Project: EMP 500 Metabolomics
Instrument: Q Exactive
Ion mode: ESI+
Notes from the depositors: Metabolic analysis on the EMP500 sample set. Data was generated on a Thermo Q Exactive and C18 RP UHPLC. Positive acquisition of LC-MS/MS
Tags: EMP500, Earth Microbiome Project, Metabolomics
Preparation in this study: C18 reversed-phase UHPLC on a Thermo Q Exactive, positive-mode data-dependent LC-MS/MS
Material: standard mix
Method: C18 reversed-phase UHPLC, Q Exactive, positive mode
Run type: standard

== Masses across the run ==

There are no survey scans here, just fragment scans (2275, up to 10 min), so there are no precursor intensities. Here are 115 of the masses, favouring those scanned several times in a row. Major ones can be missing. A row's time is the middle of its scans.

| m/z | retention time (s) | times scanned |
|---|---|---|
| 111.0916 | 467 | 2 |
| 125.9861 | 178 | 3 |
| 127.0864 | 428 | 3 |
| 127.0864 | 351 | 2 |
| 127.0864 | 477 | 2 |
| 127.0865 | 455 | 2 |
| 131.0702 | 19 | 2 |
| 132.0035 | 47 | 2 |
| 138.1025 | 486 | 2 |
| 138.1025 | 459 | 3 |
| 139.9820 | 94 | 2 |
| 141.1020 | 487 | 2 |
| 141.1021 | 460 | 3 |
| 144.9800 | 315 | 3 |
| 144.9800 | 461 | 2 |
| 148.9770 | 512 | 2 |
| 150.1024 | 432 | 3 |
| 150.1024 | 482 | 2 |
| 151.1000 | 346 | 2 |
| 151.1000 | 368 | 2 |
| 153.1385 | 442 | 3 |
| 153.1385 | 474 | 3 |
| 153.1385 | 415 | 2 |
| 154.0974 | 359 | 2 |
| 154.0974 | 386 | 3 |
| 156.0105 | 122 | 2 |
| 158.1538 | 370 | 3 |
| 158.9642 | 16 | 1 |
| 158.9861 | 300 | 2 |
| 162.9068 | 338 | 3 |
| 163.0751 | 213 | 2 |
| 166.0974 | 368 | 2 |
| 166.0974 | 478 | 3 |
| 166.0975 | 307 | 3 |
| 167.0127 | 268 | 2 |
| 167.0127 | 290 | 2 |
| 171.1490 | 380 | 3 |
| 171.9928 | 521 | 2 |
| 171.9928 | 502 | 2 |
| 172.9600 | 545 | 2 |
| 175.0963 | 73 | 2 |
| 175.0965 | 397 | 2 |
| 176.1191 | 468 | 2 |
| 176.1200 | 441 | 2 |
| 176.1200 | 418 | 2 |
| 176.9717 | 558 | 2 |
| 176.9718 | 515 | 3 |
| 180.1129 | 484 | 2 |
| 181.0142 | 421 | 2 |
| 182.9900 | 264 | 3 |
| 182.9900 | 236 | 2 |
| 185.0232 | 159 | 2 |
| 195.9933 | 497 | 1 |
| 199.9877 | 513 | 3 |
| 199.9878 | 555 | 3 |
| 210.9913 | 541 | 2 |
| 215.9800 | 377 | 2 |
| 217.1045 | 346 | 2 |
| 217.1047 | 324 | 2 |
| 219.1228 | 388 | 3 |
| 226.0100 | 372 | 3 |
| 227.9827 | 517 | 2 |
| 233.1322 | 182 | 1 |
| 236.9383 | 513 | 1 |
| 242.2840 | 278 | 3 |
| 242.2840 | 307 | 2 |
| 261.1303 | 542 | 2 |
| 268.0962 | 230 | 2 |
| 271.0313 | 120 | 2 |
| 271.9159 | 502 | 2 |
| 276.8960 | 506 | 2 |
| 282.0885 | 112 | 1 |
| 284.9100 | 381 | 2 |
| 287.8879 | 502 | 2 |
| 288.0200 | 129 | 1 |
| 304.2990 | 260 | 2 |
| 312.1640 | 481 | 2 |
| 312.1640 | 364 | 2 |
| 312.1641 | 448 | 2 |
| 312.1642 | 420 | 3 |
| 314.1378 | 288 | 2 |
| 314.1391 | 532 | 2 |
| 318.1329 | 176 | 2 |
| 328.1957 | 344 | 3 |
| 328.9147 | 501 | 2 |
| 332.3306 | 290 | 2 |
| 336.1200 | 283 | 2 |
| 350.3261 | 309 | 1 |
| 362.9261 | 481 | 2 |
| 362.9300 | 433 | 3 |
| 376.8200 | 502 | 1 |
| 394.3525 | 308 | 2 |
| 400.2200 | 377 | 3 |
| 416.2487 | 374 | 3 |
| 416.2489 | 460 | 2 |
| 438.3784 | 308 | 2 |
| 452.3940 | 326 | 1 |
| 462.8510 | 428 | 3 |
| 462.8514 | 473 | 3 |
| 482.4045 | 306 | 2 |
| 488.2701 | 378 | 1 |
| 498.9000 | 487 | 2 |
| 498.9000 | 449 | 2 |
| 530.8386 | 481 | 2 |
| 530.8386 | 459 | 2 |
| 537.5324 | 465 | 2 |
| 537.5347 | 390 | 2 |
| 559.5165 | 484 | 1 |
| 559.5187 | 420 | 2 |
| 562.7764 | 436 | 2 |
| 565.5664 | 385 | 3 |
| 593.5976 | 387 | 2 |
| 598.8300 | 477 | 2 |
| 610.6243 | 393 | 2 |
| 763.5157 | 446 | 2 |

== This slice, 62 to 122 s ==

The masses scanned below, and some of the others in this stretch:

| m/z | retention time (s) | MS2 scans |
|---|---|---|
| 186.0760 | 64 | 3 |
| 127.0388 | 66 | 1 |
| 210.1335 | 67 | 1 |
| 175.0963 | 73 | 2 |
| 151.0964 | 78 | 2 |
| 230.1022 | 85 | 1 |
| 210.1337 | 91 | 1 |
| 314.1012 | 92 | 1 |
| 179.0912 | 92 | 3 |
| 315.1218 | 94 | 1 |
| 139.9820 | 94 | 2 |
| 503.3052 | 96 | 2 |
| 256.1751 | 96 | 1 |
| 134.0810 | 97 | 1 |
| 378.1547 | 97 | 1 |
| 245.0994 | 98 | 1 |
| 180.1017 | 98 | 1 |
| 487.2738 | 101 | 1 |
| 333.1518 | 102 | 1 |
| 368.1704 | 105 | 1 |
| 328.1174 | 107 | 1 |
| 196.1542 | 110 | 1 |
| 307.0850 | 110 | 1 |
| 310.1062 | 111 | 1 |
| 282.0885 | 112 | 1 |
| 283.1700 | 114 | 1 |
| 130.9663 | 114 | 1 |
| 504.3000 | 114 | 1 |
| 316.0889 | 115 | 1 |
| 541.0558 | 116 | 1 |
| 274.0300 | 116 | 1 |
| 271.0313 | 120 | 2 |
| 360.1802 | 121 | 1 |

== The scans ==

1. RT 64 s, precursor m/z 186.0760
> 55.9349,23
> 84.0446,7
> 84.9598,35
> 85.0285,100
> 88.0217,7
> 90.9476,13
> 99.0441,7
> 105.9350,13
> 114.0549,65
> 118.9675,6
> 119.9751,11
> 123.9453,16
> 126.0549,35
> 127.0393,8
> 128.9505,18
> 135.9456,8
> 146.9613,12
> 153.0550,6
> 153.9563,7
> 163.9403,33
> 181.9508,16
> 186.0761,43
The ion is C8H12NO4+. Confidence 0.99.
Peak formulas, by exact mass:
  m/z 186.0761 precursor
  m/z 127.0393 C6H7O3+ (C2H5NO lost)
  m/z 126.0549 C6H8NO2+ (C2H4O2 lost)
  m/z 114.0549 C5H8NO2+ (C3H4O2 lost)
  m/z 99.0441 C5H7O2+ (C3H5NO2 lost)
  m/z 85.0285 C4H5O2+
  m/z 84.0446 C4H6NO+

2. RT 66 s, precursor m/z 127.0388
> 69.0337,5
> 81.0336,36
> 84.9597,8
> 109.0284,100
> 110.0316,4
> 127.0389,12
The ion is C6H7O3+. Confidence 1.00.
Peak formulas, by exact mass:
  m/z 127.0389 precursor
  m/z 109.0284 C6H5O2+ (H2O lost)
  m/z 81.0336 C5H5O+ (CH2O2 lost)
  m/z 69.0337 C4H5O+ (C2H2O2 lost)

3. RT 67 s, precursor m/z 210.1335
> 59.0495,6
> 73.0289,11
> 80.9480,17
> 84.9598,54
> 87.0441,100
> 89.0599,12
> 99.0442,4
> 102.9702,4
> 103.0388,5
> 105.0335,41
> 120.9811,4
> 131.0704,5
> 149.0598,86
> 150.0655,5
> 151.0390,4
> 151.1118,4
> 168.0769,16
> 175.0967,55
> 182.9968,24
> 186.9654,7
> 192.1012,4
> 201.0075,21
Likely formula C8H16O5 ([M+NH4]+, ion C8H20NO5+). Confidence 0.94.
Structure candidates for C8H16O5 [M+NH4]+, most likely first:
  2-[2-[2-(2-hydroxyethoxy)ethoxy]ethoxy]acetaldehyde, O=CCOCCOCCOCCO: 9%
  2-(2-hydroxyethoxy)ethyl 4-hydroxybutanoate, O=C(CCCO)OCCOCCO: 9%
  other: 82%
Peak formulas, by exact mass:
  m/z 175.0967 C8H15O4+ (H2O + NH3 lost)
  m/z 131.0704 C6H11O3+
  m/z 105.0335 C7H5O+
  m/z 103.0388 C4H7O3+
  m/z 99.0442 C5H7O2+
  m/z 89.0599 C4H9O2+
  m/z 87.0441 C4H7O2+
  m/z 73.0289 C3H5O2+
  m/z 59.0495 C3H7O+

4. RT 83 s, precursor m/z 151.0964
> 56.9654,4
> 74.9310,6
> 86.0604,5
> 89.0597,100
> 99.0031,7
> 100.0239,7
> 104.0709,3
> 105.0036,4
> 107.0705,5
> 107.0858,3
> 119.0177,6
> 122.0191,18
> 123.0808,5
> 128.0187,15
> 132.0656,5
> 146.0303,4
Likely formula C6H14O4 ([M+H]+, ion C6H15O4+). Confidence 0.96.
Structure candidates for C6H14O4 [M+H]+, most likely first:
  Triethylene glycol, OCCOCCOCCO: 56%
  other: 44%
Peak formulas, by exact mass:
  m/z 107.0705 C4H11O3+ (C2H4O lost)
  m/z 89.0597 C4H9O2+ (C2H6O2 lost)

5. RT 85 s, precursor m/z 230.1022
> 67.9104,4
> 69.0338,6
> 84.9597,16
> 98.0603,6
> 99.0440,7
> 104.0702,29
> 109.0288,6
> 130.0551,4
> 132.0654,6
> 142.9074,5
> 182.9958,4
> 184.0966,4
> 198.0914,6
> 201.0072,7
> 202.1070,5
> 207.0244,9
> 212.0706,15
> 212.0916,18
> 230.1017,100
The ion is C10H16NO5+. Confidence 0.99.
Peak formulas, by exact mass:
  m/z 230.1017 precursor
  m/z 212.0916 C10H14NO4+ (H2O lost)
  m/z 202.1070 C9H16NO4+ (CO lost)
  m/z 184.0966 C9H14NO3+ (CH2O2 lost)
  m/z 132.0654 C5H10NO3+ (C5H6O2 lost)
  m/z 109.0288 C6H5O2+
  m/z 104.0702 C4H10NO2+
  m/z 99.0440 C5H7O2+
  m/z 98.0603 C5H8NO+
  m/z 69.0338 C4H5O+

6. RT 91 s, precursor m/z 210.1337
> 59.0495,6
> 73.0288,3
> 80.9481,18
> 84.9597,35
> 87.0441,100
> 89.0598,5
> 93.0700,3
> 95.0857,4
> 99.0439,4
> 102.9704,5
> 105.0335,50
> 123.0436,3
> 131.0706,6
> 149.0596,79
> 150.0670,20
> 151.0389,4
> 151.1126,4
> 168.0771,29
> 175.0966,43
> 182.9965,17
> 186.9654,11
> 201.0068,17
Likely formula C8H16O5 ([M+NH4]+, ion C8H20NO5+). Much of the strong signal is not assigned to this ion.

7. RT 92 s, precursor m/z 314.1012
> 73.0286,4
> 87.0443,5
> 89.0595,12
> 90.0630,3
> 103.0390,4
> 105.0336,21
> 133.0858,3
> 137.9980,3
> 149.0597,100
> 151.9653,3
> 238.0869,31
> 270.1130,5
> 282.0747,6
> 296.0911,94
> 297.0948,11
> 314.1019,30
Likely formula C17H15NO5 ([M+H]+, ion C17H16NO5+). Confidence 0.88.
Peak formulas, by exact mass:
  m/z 314.1019 precursor
  m/z 296.0911 C17H14NO4+ (H2O lost)
  m/z 270.1130 C16H16NO3+ (CO2 lost)
  m/z 238.0869 C15H12NO2+ (C2H4O3 lost)
  m/z 149.0597 C9H9O2+
  m/z 105.0336 C7H5O+
  m/z 87.0443 C4H7O2+

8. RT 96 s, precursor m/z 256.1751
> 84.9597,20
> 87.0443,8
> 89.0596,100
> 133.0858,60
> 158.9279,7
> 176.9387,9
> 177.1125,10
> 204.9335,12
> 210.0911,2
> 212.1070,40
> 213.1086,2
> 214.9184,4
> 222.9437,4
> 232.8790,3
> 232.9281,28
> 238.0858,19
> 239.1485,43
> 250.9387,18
[M+NH4]+ of C10H22O6; a weak lead is pentaethylene glycol, OCCOCCOCCOCCOCCO or something close to it. Confidence 0.58. Likely class: Organooxygen compounds.
Structure candidates for C10H22O6 [M+NH4]+, most likely first:
  pentaethylene glycol, OCCOCCOCCOCCOCCO: 29%
  other: 71%
Peak formulas, by exact mass:
  m/z 239.1485 C10H23O6+ (NH3 lost)
  m/z 177.1125 C8H17O4+
  m/z 89.0596 C4H9O2+
  m/z 87.0443 C4H7O2+

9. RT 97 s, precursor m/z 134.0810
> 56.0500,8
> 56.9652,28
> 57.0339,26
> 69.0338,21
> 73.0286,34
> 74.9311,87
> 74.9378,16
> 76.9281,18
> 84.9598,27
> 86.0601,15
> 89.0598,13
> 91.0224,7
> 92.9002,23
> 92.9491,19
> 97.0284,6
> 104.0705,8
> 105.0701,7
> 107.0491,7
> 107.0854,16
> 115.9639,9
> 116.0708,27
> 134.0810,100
The ion is C5H12NO3+.

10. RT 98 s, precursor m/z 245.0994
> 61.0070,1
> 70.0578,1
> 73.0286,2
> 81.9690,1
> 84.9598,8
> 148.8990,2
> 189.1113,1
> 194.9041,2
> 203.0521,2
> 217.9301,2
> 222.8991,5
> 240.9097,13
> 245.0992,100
The ion is C9H18NaO6+. This ion alone may not settle the call.

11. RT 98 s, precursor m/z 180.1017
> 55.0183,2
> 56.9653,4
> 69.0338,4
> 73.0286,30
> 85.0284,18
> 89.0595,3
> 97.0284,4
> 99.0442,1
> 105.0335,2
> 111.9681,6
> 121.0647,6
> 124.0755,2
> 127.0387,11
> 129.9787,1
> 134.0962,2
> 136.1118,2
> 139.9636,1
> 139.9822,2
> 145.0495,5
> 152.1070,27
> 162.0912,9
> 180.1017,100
Level 4: C10H13NO2 | [M+H]+.
Peak formulas, by exact mass:
  m/z 180.1017 precursor
  m/z 162.0912 C10H12NO+ (H2O lost)
  m/z 152.1070 C9H14NO+ (CO lost)
  m/z 136.1118 C9H14N+ (CO2 lost)
  m/z 134.0962 C9H12N+ (CH2O2 lost)
  m/z 124.0755 C7H10NO+ (C3H4O lost)
  m/z 121.0647 C8H9O+ (C2H5NO lost)
  m/z 105.0335 C7H5O+ (C3H9NO lost)
  m/z 97.0284 C5H5O2+ (C5H9N lost)
  m/z 85.0284 C4H5O2+ (C6H9N lost)
  m/z 73.0286 C3H5O2+
  m/z 69.0338 C4H5O+
  m/z 55.0183 C3H3O+

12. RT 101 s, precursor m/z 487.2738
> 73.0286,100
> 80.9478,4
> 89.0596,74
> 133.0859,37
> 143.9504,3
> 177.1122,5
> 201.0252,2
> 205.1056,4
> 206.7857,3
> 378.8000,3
Best ion formula, uncertain: C21H43O12+. Confidence 0.54.
Structure candidates for C21H42O12 [M+H]+, most likely first:
  O=COCCOCCOCCOCCOCCOCCOCCOCCOCCOCCO (in silico): 14%
  other: 86%
Peak formulas, by exact mass:
  m/z 177.1122 C8H17O4+
  m/z 89.0596 C4H9O2+
  m/z 73.0286 C3H5O2+

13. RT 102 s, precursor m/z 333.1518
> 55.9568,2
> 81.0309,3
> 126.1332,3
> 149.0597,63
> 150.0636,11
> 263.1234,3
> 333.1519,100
[M+Na]+ of C13H26O8; best candidate, uncertain: O=COCCOCCOCCOCCOCCOCCO. Confidence 0.66. Likely class: Carboxylic acids and derivatives. This ion alone may not settle the call.
Peak formulas, by exact mass:
  m/z 333.1519 precursor
  m/z 149.0597 C9H9O2+
  m/z 81.0309 C3H6NaO+

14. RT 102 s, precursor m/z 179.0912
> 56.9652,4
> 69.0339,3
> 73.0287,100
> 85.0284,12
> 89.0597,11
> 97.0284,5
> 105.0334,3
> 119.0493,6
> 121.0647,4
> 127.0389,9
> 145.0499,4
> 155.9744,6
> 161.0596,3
Best ion formula, uncertain: C7H15O5+. Confidence 0.63.
Structure candidates for C7H14O5 [M+H]+, most likely first:
  2-[2-(2-hydroxyethoxy)ethoxy]ethyl formate, O=COCCOCCOCCO: 40%
  other: 60%
Peak formulas, by exact mass:
  m/z 145.0499 C6H9O4+
  m/z 127.0389 C6H7O3+
  m/z 97.0284 C5H5O2+
  m/z 89.0597 C4H9O2+ (C3H6O3 lost)
  m/z 85.0284 C4H5O2+
  m/z 73.0287 C3H5O2+

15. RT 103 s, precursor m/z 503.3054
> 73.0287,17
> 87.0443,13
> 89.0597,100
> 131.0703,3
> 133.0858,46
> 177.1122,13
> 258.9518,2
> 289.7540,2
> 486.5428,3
Neutral formula C22H46O12 ([M+H]+); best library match undecaethylene glycol, SMILES OCCOCCOCCOCCOCCOCCOCCOCCOCCOCCOCCO. Belongs to Organic oxygen compounds > Organooxygen compounds.
Peak formulas, by exact mass:
  m/z 177.1122 C8H17O4+ from *CCOCCOCCOCCO
  m/z 131.0703 C6H11O3+
  m/z 89.0597 C4H9O2+ from *CCOCCO
  m/z 87.0443 C4H7O2+

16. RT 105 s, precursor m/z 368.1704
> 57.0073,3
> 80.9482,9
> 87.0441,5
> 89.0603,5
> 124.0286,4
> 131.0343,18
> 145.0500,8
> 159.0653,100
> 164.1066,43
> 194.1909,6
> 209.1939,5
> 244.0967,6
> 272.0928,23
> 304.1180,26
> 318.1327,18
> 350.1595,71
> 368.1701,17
Likely formula C18H25NO7 ([M+H]+, ion C18H26NO7+). Confidence 0.86.
Peak formulas, by exact mass:
  m/z 368.1701 precursor
  m/z 350.1595 C18H24NO6+ (H2O lost)
  m/z 318.1327 C17H20NO5+
  m/z 304.1180 C16H18NO5+
  m/z 272.0928 C15H14NO4+
  m/z 164.1066 C10H14NO+
  m/z 159.0653 C7H11O4+
  m/z 145.0500 C6H9O4+
  m/z 131.0343 C5H7O4+
  m/z 89.0603 C4H9O2+
  m/z 87.0441 C4H7O2+

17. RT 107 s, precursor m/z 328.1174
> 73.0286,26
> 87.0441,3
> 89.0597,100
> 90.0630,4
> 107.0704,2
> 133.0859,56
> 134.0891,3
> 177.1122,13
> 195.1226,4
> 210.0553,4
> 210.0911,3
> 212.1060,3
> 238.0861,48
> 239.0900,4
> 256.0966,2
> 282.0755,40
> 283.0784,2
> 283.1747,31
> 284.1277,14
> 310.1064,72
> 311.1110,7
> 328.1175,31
Likely formula C18H17NO5 ([M+H]+, ion C18H18NO5+). Confidence 0.76.
Peak formulas, by exact mass:
  m/z 328.1175 precursor
  m/z 310.1064 C18H16NO4+ (H2O lost)
  m/z 284.1277 C17H18NO3+ (CO2 lost)
  m/z 282.0755 C16H12NO4+ (C2H6O lost)
  m/z 238.0861 C15H12NO2+ (C3H6O3 lost)
  m/z 210.0553 C13H8NO2+
  m/z 73.0286 C3H5O2+

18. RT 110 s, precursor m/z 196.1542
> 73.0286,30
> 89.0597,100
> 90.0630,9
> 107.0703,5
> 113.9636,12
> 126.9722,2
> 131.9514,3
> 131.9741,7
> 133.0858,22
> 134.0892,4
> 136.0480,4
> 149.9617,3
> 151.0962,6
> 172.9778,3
[M+NH4]+ of C8H18O4; best candidate, uncertain: 2-[2-(2-Ethoxyethoxy)ethoxy]ethanol, CCOCCOCCOCCO. Confidence 0.67. Likely class: Organooxygen compounds.
Structure candidates for C8H18O4 [M+NH4]+, most likely first:
  2-[2-(2-Ethoxyethoxy)ethoxy]ethanol, CCOCCOCCOCCO: 67%
  other: 33%
Peak formulas, by exact mass:
  m/z 151.0962 C6H15O4+ (C2H7N lost)
  m/z 107.0703 C4H11O3+ (C4H11NO lost)
  m/z 89.0597 C4H9O2+
  m/z 73.0286 C3H5O2+

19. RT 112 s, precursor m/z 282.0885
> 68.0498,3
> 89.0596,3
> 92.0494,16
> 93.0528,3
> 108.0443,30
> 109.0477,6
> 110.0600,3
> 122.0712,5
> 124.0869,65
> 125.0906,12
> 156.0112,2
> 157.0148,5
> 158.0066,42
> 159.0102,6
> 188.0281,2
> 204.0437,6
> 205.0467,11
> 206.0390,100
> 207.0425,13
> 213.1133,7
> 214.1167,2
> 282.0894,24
Low-mass fragments fit 124.0869 C6H10N3+, 108.0443 C6H6NO+, 92.0494 C6H6N+.

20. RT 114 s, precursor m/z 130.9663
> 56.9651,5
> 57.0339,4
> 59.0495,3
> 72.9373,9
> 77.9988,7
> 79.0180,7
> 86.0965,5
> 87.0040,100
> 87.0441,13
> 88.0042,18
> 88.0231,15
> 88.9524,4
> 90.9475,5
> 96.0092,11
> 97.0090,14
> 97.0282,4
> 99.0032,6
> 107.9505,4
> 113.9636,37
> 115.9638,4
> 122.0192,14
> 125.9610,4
Reads as iron adduct ion (FeC2H5NO2+). This scan alone may not settle the call. Confidence 0.95.

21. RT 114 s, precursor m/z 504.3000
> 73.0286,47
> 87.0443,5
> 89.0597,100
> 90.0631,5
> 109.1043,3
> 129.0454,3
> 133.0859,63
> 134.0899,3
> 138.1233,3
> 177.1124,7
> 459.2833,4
Likely formula C21H42O12 ([M+NH4]+, ion C21H46NO12+). Confidence 0.93. Likely class: Carboxylic acids and derivatives.
Peak formulas, by exact mass:
  m/z 177.1124 C8H17O4+
  m/z 89.0597 C4H9O2+
  m/z 87.0443 C4H7O2+
  m/z 73.0286 C3H5O2+

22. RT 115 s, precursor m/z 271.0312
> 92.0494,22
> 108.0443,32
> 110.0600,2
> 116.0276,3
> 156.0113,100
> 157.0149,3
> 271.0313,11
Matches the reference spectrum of sulfamethizole. Formula C9H10N4O2S2, ion [M+H]+, structure c1(N)ccc(S(=O)(=O)Nc2nnc(C)s2)cc1. Compound class: Benzenoids > Benzene and substituted derivatives.
Peak formulas, by exact mass:
  m/z 271.0313 precursor
  m/z 156.0113 C6H6NO2S+ from *S(=O)(=O)c1ccc(N)cc1
  m/z 116.0276 C3H6N3S+
  m/z 110.0600 C6H8NO+
  m/z 108.0443 C6H6NO+
  m/z 92.0494 C6H6N+ from *c1ccc(N)cc1

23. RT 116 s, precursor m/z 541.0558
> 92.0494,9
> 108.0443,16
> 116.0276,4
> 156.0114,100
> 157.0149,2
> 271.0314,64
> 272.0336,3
Elutes with scan 22, and together they fit one molecule, C9H10N4O2S2, as [M+H]+ there and [2M+H]+ here. Going by this scan only: Possibly a dimer of the ion at 271.0314. Low-mass fragments fit 108.0443 C6H6NO+, 92.0494 C6H6N+.

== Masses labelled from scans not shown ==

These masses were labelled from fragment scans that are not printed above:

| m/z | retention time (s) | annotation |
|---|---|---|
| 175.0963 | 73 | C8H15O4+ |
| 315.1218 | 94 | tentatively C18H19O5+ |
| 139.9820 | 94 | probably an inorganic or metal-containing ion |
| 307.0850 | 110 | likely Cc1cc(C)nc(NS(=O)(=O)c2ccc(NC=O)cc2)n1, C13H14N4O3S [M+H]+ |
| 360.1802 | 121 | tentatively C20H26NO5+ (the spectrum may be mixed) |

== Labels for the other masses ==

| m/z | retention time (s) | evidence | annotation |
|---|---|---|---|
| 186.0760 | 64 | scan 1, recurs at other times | C8H12NO4+ (perhaps background, or a peak's tail) |
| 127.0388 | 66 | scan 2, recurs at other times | C6H7O3+ (perhaps background, or a peak's tail) |
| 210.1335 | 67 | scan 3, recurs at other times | probably C8H16O5 [M+NH4]+ (perhaps background, or a peak's tail) |
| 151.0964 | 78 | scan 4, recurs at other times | probably C6H14O4 [M+H]+ (perhaps background, or a peak's tail) |
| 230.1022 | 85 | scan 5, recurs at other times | C10H16NO5+ (perhaps background, or a peak's tail) |
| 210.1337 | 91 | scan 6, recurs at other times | probably C8H16O5 [M+NH4]+ (the spectrum may be mixed) (perhaps background, or a peak's tail) |
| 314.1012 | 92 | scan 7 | probably C17H15NO5 [M+H]+ |
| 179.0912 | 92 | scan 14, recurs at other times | tentatively C7H15O5+ (perhaps background, or a peak's tail) |
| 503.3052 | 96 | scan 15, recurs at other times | putatively undecaethylene glycol, C22H46O12 [M+H]+, usually a lab contaminant (perhaps background, or a peak's tail) |
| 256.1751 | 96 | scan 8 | tentatively pentaethylene glycol or an isomer, C10H22O6 [M+NH4]+, usually a lab contaminant |
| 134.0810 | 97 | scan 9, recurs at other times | probably C5H12NO3+ (perhaps background, or a peak's tail) |
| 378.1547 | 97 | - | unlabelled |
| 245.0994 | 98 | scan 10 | probably C9H18NaO6+ |
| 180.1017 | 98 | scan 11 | probably C10H13NO2 [M+H]+ |
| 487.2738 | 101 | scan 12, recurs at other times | tentatively C21H43O12+ (perhaps background, or a peak's tail) |
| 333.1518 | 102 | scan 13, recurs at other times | tentatively O=COCCOCCOCCOCCOCCOCCO, C13H26O8 [M+Na]+, usually a lab contaminant (perhaps background, or a peak's tail) |
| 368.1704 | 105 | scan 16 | probably C18H25NO7 [M+H]+ |
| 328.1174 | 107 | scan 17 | probably C18H17NO5 [M+H]+ |
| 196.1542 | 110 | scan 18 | tentatively 2-[2-(2-Ethoxyethoxy)ethoxy]ethanol, C8H18O4 [M+NH4]+, usually a lab contaminant |
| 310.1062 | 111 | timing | probably [M+H-H2O]+ of the molecule that gives 328.1174 (C18H17NO5) |
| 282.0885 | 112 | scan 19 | unlabelled |
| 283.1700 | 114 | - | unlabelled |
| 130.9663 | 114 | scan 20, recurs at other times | probably an iron adduct ion (perhaps background, or a peak's tail) |
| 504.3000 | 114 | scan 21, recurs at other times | probably C21H42O12 [M+NH4]+ (perhaps background, or a peak's tail) |
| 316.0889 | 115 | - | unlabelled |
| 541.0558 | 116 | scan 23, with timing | probably [2M+H]+ of the molecule that gives 271.0313 (putatively sulfamethizole), often an added standard |
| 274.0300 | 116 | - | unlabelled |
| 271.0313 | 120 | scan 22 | putatively sulfamethizole, C9H10N4O2S2 [M+H]+, often an added standard |

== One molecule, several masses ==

- At 107 s, 2 masses probably come from one molecule, C18H17NO5: 328.1174 [M+H]+ and 310.1062 [M+H-H2O]+.
- At 120 s, 2 masses probably come from one molecule, putatively sulfamethizole (C9H10N4O2S2), often an added standard: 271.0313 [M+H]+ and 541.0558 [2M+H]+.